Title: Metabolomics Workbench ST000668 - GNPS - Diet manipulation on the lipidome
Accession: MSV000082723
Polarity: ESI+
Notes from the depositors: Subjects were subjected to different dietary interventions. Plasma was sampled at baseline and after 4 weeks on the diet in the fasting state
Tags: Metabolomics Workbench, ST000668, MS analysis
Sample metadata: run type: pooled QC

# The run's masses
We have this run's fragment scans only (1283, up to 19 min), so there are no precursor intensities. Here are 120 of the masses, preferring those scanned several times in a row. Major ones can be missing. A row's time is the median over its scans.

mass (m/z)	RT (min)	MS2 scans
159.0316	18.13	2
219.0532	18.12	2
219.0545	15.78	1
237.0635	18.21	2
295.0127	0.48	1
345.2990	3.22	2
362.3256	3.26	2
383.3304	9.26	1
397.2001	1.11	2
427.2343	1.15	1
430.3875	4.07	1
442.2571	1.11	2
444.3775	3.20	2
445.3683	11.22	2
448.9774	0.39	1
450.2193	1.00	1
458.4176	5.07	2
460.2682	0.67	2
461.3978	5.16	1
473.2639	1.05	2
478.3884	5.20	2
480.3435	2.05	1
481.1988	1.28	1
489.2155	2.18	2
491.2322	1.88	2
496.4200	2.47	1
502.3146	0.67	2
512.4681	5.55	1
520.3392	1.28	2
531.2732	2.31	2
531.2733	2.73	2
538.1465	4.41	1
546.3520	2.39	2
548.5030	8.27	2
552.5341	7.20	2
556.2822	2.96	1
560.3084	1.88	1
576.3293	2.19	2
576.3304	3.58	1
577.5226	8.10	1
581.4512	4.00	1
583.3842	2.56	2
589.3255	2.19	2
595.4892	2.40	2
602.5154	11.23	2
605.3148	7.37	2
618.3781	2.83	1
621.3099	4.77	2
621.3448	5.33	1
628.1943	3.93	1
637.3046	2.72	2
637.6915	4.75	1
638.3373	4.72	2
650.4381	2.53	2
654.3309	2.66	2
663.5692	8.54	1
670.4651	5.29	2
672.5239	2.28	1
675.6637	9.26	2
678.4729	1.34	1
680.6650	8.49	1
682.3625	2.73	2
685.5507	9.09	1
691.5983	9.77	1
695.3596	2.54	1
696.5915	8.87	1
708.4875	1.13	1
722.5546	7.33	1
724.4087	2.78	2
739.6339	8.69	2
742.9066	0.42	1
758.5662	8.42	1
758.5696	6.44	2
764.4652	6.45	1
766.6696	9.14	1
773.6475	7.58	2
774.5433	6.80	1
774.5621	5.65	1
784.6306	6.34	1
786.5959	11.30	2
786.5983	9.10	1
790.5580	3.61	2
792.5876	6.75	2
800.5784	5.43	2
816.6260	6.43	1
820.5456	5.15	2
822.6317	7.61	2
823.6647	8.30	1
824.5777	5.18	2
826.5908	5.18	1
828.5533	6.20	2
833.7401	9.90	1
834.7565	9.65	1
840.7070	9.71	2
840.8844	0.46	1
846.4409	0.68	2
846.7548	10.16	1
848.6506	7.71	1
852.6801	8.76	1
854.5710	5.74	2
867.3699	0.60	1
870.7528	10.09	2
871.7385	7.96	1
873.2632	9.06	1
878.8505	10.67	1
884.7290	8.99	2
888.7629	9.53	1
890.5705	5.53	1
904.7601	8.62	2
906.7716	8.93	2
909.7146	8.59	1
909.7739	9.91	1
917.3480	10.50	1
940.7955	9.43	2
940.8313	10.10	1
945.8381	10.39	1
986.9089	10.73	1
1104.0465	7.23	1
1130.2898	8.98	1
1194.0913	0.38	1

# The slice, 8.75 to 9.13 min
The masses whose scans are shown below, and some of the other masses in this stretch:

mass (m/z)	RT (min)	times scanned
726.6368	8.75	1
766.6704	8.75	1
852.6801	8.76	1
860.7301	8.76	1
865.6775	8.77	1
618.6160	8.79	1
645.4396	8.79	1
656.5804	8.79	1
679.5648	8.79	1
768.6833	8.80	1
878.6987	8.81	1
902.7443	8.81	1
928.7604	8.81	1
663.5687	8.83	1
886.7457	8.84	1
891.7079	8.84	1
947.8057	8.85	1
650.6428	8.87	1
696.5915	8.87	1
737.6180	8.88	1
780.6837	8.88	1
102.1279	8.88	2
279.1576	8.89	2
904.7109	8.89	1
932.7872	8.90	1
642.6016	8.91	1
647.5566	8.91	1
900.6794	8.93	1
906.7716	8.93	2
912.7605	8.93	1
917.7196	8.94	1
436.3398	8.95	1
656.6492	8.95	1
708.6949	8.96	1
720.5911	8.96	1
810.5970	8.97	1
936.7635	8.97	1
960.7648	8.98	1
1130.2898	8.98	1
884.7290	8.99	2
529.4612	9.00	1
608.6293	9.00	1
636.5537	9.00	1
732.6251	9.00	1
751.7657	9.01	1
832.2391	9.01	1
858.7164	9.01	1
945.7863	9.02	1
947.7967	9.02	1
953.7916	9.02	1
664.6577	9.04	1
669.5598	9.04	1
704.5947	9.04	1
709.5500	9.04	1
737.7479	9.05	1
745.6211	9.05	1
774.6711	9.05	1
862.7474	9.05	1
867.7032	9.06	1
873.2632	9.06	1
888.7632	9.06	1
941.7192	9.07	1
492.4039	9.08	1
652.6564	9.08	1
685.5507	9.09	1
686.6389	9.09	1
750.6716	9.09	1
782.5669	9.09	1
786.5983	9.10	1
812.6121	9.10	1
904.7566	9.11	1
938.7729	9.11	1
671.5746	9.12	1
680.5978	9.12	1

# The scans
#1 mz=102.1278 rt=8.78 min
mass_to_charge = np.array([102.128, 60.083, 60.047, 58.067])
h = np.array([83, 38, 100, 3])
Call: Best ion formula, uncertain: C6H16N+. Some main peaks are unassigned, so the spectrum may be mixed.

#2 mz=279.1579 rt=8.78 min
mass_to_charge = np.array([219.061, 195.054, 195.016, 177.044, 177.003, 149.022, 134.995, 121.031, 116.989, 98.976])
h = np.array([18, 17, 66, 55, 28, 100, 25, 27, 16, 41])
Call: Composition C16H23O4+; not identified further. Some main peaks are unassigned, so the spectrum may be mixed.

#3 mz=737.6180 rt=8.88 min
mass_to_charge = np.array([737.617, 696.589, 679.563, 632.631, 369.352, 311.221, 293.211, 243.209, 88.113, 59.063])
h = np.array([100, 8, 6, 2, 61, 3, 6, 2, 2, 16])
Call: Best ion formula, uncertain: C47H81N2O4+. Another ion of the same compound would help confirm this.
Annotated peaks: 293.211 = C18H29O3+ | 311.221 = C18H31O4+ | 369.352 = C27H45+ | 679.563 = C45H75O4+ | 696.589 = C45H78NO4+ | 737.617 = C47H81N2O4+ (precursor)

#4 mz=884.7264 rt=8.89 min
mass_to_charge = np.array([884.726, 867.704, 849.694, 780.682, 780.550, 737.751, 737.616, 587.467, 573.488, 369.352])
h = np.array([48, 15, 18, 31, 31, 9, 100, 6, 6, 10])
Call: Neutral losses: NH3 to 867.704, H2O + NH3 to 849.694. Formula: undetermined. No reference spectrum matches.

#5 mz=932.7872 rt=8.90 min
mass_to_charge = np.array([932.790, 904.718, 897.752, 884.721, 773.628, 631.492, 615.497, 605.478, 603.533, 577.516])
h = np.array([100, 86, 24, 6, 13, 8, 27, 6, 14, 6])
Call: Composition C57H106NO8+; not identified further. A better scan would help confirm this.

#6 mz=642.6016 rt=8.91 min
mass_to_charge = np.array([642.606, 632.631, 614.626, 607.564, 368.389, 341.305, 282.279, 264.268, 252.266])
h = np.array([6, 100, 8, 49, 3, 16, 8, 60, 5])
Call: Composition C39H80NO5+; not identified further. Class: Glycerolipids.
Annotated peaks: 264.268 = C18H34N+ | 282.279 = C18H36NO+ | 341.305 = C21H41O3+ | 607.564 = C39H75O4+ | 642.606 = C39H80NO5+ (precursor)

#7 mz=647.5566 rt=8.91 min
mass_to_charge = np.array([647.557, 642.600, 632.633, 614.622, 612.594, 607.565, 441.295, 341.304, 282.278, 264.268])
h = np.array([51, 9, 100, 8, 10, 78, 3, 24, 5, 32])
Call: Composition C39H76NaO5+; not identified further. Another ion of the same compound would help confirm this.

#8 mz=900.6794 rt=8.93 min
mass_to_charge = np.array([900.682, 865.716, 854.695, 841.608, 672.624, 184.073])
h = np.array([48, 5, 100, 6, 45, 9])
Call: Best ion formula, uncertain: C52H96NNaO7P+. Another ion of the same compound would help confirm this.

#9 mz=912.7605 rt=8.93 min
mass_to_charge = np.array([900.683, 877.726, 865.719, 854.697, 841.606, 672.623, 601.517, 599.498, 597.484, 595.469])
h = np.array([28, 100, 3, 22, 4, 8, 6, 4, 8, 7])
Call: Neutral losses: H2O + NH3 to 877.726. Formula: undetermined. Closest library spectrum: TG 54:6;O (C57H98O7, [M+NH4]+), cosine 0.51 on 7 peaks; too weak to name it.

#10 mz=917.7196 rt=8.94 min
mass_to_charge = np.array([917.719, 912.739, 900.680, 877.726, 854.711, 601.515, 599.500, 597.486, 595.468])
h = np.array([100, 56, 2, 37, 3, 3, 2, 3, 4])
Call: Best ion formula, uncertain: C57H98NaO7+. Another ion of the same compound would help confirm this.

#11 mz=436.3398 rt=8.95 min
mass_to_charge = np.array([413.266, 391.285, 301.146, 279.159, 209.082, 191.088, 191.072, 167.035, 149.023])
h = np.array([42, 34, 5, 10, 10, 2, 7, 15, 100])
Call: Best ion formula, uncertain: C26H46NO4+. Class: Benzene and substituted derivatives. A better scan would help confirm this.
Possible structures for C26H42O4 [M+NH4]+ (probability): Diisononyl phthalate, CC(C)CCCCCCOC(=O)c1ccccc1C(=O)OCCCCCCC(C)C 0.32 | Dinonyl phthalate, CCCCCCCCCOC(=O)c1ccccc1C(=O)OCCCCCCCCC 0.04 | Octyl decyl phthalate, CCCCCCCCCCOC(=O)c1ccccc1C(=O)OCCCCCCCC 0.03 | 2-octadecoxycarbonylbenzoic acid, CCCCCCCCCCCCCCCCCCOC(=O)c1ccccc1C(=O)O 0.03 | something else 0.58
Annotated peaks: 149.023 = C8H5O3+ | 167.035 = C8H7O4+ | 209.082 = C11H13O4+ | 279.159 = C16H23O4+ | 391.285 = C24H39O4+

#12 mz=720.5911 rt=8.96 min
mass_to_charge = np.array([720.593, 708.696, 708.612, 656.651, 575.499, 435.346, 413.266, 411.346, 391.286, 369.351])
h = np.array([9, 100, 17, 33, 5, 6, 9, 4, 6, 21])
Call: Best ion formula, uncertain: C47H78NO4+. A better scan would help confirm this. Some main peaks are unassigned, so the spectrum may be mixed.

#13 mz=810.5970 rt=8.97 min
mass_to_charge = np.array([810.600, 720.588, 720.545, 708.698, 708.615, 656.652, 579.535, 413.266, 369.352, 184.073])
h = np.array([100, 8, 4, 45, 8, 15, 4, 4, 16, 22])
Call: Best ion formula, uncertain: C46H85NO8P+.

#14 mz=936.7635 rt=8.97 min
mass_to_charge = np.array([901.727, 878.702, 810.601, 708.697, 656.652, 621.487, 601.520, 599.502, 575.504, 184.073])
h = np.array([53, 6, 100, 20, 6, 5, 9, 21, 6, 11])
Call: Best ion formula, uncertain: C59H102NO7+. A better scan would help confirm this.
Annotated peaks: 575.504 = C37H67O4+ | 599.502 = C39H67O4+ | 601.520 = C39H69O4+ | 621.487 = C41H65O4+ | 656.652 = C41H86NO4+ | 708.697 = C49H90NO+ | 901.727 = C59H97O6+

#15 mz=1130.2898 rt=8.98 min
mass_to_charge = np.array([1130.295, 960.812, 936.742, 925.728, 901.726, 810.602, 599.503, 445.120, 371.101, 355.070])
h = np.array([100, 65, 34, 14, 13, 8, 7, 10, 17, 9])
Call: Reads as siloxane background ion. A better scan would help confirm this.

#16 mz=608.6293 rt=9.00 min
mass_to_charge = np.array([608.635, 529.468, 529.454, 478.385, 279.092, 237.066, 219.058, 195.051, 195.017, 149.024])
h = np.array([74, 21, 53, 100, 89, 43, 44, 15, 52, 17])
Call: Best ion formula, uncertain: C40H82NO2+. A better scan would help confirm this. Some main peaks are unassigned, so the spectrum may be mixed.

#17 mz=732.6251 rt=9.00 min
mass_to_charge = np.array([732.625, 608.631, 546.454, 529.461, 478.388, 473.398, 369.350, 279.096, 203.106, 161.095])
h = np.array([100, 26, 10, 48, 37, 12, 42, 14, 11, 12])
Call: Formula: undetermined. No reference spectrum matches.

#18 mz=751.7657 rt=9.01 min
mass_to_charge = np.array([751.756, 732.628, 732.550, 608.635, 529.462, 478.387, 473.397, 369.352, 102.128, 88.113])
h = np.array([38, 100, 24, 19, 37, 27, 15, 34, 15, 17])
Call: Low-mass fragments fit 102.128 C6H16N+, 88.113 C5H14N+. Formula: undetermined. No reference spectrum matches.

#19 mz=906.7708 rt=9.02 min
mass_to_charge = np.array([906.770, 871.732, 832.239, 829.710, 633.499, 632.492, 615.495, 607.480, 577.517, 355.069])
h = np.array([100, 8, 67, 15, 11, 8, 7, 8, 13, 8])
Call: Best ion formula, uncertain: C55H104NO8+. A better scan would help confirm this.

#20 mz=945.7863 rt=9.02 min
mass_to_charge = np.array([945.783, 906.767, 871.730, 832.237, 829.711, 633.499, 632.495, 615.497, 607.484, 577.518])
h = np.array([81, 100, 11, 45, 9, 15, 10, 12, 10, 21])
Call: Best ion formula, uncertain: C60H106NaO6+.

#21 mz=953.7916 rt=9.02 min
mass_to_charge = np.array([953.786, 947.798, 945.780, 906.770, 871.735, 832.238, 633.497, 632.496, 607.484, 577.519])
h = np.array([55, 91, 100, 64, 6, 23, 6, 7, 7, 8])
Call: Best ion formula, uncertain: C59H105N2O7+. Another ion of the same compound would help confirm this. Some main peaks are unassigned, so the spectrum may be mixed.

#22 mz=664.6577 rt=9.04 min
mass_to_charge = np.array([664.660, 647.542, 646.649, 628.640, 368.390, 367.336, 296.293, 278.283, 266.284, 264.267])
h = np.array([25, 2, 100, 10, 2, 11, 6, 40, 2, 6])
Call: Composition C43H86NO3+; not identified further.
Annotated peaks: 264.267 = C18H34N+ | 278.283 = C19H36N+ | 296.293 = C19H38NO+ | 628.640 = C43H82NO+ | 646.649 = C43H84NO2+ | 664.660 = C43H86NO3+ (precursor)

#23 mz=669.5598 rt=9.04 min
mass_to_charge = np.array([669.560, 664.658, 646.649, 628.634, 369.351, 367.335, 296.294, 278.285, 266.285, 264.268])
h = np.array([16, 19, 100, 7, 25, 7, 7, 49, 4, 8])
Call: Best ion formula, uncertain: C47H73O2+. A better scan would help confirm this. Some main peaks are unassigned, so the spectrum may be mixed.

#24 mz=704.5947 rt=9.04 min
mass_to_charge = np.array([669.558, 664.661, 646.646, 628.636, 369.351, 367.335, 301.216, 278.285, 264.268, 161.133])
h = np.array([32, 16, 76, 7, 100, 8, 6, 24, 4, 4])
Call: Composition C47H78NO3+; not identified further. Class: Steroids and steroid derivatives.
Annotated peaks: 161.133 = C12H17+ | 264.268 = C18H34N+ | 278.285 = C19H36N+ | 301.216 = C20H29O2+ | 367.335 = C27H43+ | 369.351 = C27H45+ | 669.558 = C47H73O2+

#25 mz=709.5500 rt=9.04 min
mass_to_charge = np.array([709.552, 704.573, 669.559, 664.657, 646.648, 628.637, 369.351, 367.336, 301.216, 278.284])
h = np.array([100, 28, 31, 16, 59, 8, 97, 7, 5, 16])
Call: Likely the lipid CE 20:5;O (C47H74O3, [M+Na]+). Another ion of the same compound would help confirm this.
Annotated peaks: 301.216 = C20H29O2+ | 709.552 = C47H74NaO3+ (precursor)

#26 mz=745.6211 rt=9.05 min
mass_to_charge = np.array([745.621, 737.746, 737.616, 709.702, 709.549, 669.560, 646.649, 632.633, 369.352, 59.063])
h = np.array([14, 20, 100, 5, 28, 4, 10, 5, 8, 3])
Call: Best ion formula, uncertain: C42H86N2O6P+. Some main peaks are unassigned, so the spectrum may be mixed.

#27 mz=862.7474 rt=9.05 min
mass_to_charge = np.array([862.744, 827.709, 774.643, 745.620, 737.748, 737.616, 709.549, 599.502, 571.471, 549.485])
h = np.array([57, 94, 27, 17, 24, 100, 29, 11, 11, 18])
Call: Composition C53H100NO7+; not identified further. A better scan would help confirm this.
Annotated peaks: 549.485 = C35H65O4+ | 737.616 = C44H83NO7+• | 737.748 = C52H97O+ | 745.620 = C46H83NO6+• | 827.709 = C53H95O6+ | 862.744 = C53H100NO7+ (precursor)

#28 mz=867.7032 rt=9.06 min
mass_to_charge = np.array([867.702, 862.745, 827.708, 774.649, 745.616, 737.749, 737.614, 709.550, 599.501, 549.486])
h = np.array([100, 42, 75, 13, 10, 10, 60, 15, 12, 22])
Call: Best ion formula, uncertain: C53H96NaO7+. Another ion of the same compound would help confirm this.

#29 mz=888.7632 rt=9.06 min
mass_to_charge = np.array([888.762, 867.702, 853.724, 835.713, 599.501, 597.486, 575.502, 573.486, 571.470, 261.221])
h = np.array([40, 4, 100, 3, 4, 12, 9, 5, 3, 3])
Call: C55H102NO7+; most likely C55H98O7 as [M+NH4]+. No structure assigned. Class: Glycerolipids.
Annotated peaks: 573.486 = C37H65O4+ | 575.502 = C37H67O4+ | 853.724 = C55H97O6+ | 888.762 = C55H102NO7+ (precursor)

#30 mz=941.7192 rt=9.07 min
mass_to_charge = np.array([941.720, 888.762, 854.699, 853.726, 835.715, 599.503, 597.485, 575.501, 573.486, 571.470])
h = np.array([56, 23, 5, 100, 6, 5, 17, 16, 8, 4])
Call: Best ion formula, uncertain: C59H98NaO7+.

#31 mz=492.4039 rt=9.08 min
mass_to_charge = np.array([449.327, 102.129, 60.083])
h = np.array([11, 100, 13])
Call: Best ion formula, uncertain: C30H54NO4+. A better scan would help confirm this.
Annotated peaks: 102.129 = C6H16N+

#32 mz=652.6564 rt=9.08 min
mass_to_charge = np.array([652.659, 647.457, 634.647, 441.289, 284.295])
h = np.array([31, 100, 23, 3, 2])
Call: Best ion formula, uncertain: C42H86NO3+. Some main peaks are unassigned, so the spectrum may be mixed.

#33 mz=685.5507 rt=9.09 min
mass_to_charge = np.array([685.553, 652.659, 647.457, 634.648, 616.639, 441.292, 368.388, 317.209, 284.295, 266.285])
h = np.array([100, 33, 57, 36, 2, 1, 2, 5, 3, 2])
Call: Best ion formula, uncertain: C45H74NaO3+. A better scan would help confirm this. Some main peaks are unassigned, so the spectrum may be mixed.

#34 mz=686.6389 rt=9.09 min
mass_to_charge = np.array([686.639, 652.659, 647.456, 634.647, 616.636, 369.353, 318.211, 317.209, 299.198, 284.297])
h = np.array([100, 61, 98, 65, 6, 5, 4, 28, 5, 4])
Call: Best ion formula, uncertain: C43H85NNaO3+. Another ion of the same compound would help confirm this.

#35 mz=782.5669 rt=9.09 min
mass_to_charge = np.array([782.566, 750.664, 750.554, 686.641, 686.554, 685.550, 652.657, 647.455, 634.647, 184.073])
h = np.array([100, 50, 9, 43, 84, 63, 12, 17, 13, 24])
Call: Best ion formula, uncertain: C44H81NO8P+.

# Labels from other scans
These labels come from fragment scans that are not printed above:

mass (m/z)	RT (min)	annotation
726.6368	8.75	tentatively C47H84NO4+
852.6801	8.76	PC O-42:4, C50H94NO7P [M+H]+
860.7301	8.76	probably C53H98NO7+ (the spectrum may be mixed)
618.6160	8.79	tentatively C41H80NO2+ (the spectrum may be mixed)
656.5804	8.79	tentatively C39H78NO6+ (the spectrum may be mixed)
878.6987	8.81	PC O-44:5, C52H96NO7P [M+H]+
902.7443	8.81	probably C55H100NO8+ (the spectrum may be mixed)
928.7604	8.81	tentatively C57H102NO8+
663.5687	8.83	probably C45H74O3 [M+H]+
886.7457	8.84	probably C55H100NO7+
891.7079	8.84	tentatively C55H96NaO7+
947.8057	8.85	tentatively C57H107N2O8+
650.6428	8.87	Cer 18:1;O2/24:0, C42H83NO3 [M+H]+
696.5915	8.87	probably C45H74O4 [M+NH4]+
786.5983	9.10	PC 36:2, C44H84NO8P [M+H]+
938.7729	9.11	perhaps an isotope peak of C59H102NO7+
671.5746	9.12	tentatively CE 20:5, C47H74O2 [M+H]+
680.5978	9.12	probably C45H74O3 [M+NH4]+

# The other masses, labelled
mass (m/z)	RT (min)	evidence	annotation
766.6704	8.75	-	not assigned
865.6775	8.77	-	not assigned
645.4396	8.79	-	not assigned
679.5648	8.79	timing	probably [M+H]+ of the molecule that gives 696.5915 (C45H74O4)
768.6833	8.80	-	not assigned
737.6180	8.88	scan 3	tentatively C47H81N2O4+
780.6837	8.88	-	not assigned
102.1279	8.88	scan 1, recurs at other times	tentatively C6H16N+ (the spectrum may be mixed) (perhaps background, or a peak's tail)
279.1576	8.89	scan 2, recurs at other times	probably C16H23O4+ (the spectrum may be mixed) (perhaps background, or a peak's tail)
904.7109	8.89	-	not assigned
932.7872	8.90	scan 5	probably C57H106NO8+
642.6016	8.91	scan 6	C39H80NO5+
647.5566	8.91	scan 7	probably C39H76NaO5+
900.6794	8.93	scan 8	tentatively C52H96NNaO7P+
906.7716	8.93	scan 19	tentatively C55H104NO8+
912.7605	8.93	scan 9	not assigned
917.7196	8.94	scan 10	tentatively C57H98NaO7+
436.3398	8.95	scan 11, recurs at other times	tentatively C26H46NO4+ (perhaps background, or a peak's tail)
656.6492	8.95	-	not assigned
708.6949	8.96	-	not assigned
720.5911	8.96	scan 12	tentatively C47H78NO4+ (the spectrum may be mixed)
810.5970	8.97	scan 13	tentatively C46H85NO8P+
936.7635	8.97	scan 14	tentatively C59H102NO7+
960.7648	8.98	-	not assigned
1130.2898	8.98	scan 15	probably a siloxane background ion
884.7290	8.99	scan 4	not assigned
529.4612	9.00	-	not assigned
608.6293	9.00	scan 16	tentatively C40H82NO2+ (the spectrum may be mixed)
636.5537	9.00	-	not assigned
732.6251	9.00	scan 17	not assigned
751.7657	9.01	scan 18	not assigned
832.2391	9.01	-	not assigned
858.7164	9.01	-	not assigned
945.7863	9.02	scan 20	tentatively C60H106NaO6+
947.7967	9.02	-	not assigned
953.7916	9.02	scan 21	tentatively C59H105N2O7+ (the spectrum may be mixed)
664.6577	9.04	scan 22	C43H86NO3+
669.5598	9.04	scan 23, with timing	probably [M+H-H2O]+ of the molecule that gives 709.5500 (likely CE 20:5;O)
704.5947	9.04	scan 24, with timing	probably [M+NH4]+ of the molecule that gives 709.5500 (likely CE 20:5;O)
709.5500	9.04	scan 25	likely CE 20:5;O, C47H74O3 [M+Na]+
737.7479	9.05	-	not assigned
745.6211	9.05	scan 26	tentatively C42H86N2O6P+ (the spectrum may be mixed)
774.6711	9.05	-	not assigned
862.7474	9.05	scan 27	probably C53H100NO7+
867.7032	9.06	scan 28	tentatively C53H96NaO7+
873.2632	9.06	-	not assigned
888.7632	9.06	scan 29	probably C55H98O7 [M+NH4]+
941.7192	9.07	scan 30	tentatively C59H98NaO7+
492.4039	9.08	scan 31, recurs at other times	tentatively C30H54NO4+ (perhaps background, or a peak's tail)
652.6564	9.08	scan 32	tentatively C42H86NO3+ (the spectrum may be mixed)
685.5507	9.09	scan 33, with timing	probably [M+Na]+ of the molecule that gives 680.5978 (C45H74O3)
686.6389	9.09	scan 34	tentatively C43H85NNaO3+
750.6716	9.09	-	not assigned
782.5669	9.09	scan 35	tentatively C44H81NO8P+
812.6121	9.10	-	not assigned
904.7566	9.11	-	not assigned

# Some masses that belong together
- At 8.87 min, 2 masses probably come from one molecule, C45H74O4: 696.5915 [M+NH4]+ and 679.5648 [M+H]+.
- At 9.04 min, 3 masses probably come from one molecule, likely CE 20:5;O (C47H74O3): 709.5500 [M+Na]+, 704.5947 [M+NH4]+ and 669.5598 [M+H-H2O]+.
- At 9.12 min, 2 masses probably come from one molecule, C45H74O3: 680.5978 [M+NH4]+ and 685.5507 [M+Na]+.